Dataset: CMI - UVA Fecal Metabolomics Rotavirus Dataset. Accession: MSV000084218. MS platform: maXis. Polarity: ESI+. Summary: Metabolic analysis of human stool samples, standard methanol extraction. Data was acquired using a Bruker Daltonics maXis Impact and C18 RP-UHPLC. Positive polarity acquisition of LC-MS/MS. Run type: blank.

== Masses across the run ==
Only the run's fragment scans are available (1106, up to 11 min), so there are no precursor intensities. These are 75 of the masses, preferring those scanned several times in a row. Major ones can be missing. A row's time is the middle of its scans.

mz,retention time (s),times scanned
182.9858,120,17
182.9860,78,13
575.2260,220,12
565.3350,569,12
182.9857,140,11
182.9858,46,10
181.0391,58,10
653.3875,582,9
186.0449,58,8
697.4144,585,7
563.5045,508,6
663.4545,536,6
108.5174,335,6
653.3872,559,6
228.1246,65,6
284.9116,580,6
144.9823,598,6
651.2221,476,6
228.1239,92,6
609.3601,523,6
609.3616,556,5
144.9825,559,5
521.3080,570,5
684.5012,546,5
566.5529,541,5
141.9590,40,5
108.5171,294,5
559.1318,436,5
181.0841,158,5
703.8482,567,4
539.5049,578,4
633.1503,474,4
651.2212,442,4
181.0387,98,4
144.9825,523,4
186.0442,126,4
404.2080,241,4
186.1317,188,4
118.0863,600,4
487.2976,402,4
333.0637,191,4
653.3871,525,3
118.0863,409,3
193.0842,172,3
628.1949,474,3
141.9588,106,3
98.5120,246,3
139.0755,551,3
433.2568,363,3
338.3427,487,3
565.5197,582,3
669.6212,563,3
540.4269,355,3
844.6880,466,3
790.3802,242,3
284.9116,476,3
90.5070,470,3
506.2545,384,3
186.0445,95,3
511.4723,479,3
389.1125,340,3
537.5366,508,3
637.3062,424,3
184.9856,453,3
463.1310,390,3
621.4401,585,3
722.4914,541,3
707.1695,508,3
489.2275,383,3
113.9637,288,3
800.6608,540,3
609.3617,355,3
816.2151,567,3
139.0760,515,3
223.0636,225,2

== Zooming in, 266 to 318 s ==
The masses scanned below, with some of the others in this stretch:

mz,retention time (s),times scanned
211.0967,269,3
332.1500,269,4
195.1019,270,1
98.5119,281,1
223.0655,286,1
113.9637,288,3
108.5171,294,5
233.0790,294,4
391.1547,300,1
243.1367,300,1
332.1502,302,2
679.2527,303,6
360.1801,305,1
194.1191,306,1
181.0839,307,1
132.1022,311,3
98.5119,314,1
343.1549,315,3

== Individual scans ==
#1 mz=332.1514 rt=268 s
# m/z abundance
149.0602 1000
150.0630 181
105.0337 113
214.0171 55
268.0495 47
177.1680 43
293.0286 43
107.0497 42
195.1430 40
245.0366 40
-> Ion formula C18H22NO5+; adduct and structure open. A better scan would help confirm this.
Peaks: 105.0337 C7H5O+ | 107.0497 C7H7O+ | 149.0602 C9H9O2+

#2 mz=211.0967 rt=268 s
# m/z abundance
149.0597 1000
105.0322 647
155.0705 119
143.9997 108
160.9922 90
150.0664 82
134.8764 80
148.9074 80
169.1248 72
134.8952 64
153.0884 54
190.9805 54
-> [M+H]+ of C11H14O4, probably 2-(2-Hydroxyethoxy)ethyl benzoate, O=C(OCCOCCO)c1ccccc1. A better scan would help confirm this.
Peaks: 149.0597 C9H9O2+ (piece *CCOC(=O)c1ccccc1) | 155.0705 C8H11O3+ loss of C3H4O
Ranked candidates for C11H14O4 [M+H]+: 0.75 2-(2-Hydroxyethoxy)ethyl benzoate, O=C(OCCOCCO)c1ccccc1 | 0.25 other

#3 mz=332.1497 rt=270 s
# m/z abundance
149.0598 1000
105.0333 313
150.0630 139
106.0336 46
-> Ion formula C18H22NO5+; adduct and structure open. A better scan would help confirm this.
Peaks: 105.0333 C7H5O+ | 149.0598 C9H9O2+

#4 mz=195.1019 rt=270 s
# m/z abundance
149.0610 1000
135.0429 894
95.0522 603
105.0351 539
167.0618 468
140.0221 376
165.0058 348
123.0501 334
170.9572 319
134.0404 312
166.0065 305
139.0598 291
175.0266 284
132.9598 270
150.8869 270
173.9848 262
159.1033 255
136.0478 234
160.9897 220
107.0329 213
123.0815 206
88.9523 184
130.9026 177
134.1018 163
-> Best ion formula, uncertain: C11H15O3+. A better scan would help confirm this. Much of the strong signal is not assigned to this ion.

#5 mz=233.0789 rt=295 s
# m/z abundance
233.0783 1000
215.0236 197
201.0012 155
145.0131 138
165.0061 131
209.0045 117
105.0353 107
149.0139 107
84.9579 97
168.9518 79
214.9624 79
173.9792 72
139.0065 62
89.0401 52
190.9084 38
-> Best ion formula, uncertain: C11H14NaO4+. A better scan would help confirm this.

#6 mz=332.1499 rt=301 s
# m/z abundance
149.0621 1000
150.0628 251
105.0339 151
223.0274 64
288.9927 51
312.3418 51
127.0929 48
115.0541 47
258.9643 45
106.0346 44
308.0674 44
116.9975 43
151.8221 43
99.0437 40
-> Ion formula C18H22NO5+; adduct and structure open. A better scan would help confirm this. Much of the strong signal is not assigned to this ion.

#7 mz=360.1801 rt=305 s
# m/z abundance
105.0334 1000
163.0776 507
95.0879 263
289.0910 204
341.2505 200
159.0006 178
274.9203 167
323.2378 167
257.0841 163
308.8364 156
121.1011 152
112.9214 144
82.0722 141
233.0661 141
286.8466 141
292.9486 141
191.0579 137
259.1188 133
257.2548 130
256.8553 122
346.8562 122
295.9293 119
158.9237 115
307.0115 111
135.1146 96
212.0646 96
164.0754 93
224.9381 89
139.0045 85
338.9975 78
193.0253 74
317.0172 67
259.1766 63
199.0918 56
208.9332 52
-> Best ion formula, uncertain: C20H26NO5+. A better scan would help confirm this. Much of the strong signal is not assigned to this ion.

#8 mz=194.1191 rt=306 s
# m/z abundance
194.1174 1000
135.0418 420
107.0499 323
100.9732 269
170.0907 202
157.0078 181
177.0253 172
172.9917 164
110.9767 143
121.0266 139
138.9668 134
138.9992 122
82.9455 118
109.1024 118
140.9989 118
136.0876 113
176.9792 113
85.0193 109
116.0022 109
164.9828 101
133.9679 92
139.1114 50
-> Best ion formula, uncertain: C11H16NO2+. A better scan would help confirm this. Much of the strong signal is not assigned to this ion.

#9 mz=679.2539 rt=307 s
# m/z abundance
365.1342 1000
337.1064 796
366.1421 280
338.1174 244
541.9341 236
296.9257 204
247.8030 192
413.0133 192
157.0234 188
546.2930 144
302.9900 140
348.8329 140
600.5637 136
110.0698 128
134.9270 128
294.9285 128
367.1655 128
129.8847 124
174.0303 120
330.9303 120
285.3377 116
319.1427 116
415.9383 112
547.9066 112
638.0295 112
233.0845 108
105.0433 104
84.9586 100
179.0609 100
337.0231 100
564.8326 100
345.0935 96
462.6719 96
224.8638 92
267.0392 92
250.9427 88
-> Best ion formula, uncertain: C38H40NaO10+. Another ion of the same compound would help confirm this.

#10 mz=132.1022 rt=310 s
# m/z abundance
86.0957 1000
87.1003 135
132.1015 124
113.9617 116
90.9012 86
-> Tentatively Leucine, CC(C)CC(N)C(=O)O or a related isomer (C6H13NO2, [M+H]+).
Peaks: 86.0957 C5H12N+ loss of CH2O2 | 132.1015 C6H14NO2+ precursor

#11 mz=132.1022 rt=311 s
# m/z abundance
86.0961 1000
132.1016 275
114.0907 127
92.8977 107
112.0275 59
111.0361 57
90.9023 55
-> Tentatively Isoleucine, CCC(C)C(N)C(=O)O or a related isomer (C6H13NO2, [M+H]+). Class: Carboxylic acids and derivatives.
Peaks: 86.0961 C5H12N+ loss of CH2O2 | 114.0907 C6H12NO+ loss of H2O | 132.1016 C6H14NO2+ precursor
Ranked candidates for C6H13NO2 [M+H]+: 0.25 Isoleucine, CCC(C)C(N)C(=O)O | 0.09 Leucine, CC(C)CC(N)C(=O)O | 0.03 Norleucine, CCCCC(N)C(=O)O | 0.63 other

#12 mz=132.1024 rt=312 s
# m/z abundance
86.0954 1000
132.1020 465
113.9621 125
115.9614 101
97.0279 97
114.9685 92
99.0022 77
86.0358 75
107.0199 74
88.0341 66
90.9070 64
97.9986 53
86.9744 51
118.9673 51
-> Ion formula C6H14NO2+; adduct and structure open. A better scan would help confirm this.

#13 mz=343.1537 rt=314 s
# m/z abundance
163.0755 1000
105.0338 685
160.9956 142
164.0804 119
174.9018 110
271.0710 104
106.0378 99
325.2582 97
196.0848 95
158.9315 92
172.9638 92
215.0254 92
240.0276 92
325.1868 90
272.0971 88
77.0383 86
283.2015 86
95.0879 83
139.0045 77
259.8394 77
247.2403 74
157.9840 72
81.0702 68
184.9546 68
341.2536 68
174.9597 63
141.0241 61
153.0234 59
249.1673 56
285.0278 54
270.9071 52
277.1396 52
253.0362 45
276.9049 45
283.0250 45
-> Tentatively Di(propylene glycol) dibenzoate, CC(COCC(C)OC(=O)c1ccccc1)OC(=O)c1ccccc1 or a related isomer (C20H22O5, [M+H]+).
Peaks: 77.0383 C6H5+ | 81.0702 C6H9+ | 105.0338 C7H5O+ | 163.0755 C10H11O2+
Ranked candidates for C20H22O5 [M+H]+: 0.43 Di(propylene glycol) dibenzoate, CC(COCC(C)OC(=O)c1ccccc1)OC(=O)c1ccccc1 | 0.14 2-(2-benzoyloxypropoxy)propyl benzoate, CC(COC(=O)c1ccccc1)OCC(C)OC(=O)c1ccccc1 | 0.05 3-(3-benzoyloxypropoxy)propyl benzoate, O=C(OCCCOCCCOC(=O)c1ccccc1)c1ccccc1 | 0.38 other

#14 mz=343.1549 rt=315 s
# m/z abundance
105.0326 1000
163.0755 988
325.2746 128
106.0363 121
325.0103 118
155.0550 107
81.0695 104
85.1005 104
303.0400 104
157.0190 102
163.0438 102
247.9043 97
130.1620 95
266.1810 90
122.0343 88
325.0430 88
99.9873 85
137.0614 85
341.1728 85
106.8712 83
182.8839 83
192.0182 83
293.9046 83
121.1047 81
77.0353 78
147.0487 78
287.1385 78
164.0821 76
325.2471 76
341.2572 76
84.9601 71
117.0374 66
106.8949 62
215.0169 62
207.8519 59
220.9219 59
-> Ion formula C20H23O5+; adduct and structure open.

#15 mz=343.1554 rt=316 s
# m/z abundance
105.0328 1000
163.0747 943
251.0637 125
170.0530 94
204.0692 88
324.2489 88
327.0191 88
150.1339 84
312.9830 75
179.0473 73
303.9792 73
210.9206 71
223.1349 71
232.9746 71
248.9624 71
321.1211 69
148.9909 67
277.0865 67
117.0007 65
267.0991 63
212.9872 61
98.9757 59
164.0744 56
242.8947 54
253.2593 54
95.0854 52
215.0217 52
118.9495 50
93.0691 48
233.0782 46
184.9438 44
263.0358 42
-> Tentatively Di(propylene glycol) dibenzoate, CC(COCC(C)OC(=O)c1ccccc1)OC(=O)c1ccccc1 or a related isomer (C20H22O5, [M+H]+).

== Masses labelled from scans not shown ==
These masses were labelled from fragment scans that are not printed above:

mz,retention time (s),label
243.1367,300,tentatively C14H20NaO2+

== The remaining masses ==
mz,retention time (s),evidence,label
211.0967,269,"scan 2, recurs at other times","likely 2-(2-Hydroxyethoxy)ethyl benzoate, C11H14O4 [M+H]+, usually a lab contaminant (perhaps background, or a peak's tail)"
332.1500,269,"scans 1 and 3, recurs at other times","probably C18H22NO5+ (perhaps background, or a peak's tail)"
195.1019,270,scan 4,tentatively C11H15O3+ (the spectrum may be mixed)
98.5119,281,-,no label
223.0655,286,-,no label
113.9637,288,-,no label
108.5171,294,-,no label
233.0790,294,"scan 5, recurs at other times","tentatively C11H14NaO4+ (perhaps background, or a peak's tail)"
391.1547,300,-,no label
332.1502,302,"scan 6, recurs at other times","probably C18H22NO5+ (the spectrum may be mixed) (perhaps background, or a peak's tail)"
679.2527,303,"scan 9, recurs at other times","tentatively C38H40NaO10+ (perhaps background, or a peak's tail)"
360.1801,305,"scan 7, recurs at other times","tentatively C20H26NO5+ (the spectrum may be mixed) (perhaps background, or a peak's tail)"
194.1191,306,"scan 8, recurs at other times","tentatively C11H16NO2+ (the spectrum may be mixed) (perhaps background, or a peak's tail)"
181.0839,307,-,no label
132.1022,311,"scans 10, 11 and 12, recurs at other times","tentatively Leucine or an isomer, C6H13NO2 [M+H]+ (perhaps background, or a peak's tail)"
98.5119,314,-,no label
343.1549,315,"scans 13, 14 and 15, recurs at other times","tentatively Di(propylene glycol) dibenzoate or an isomer, C20H22O5 [M+H]+, usually a lab contaminant (perhaps background, or a peak's tail)"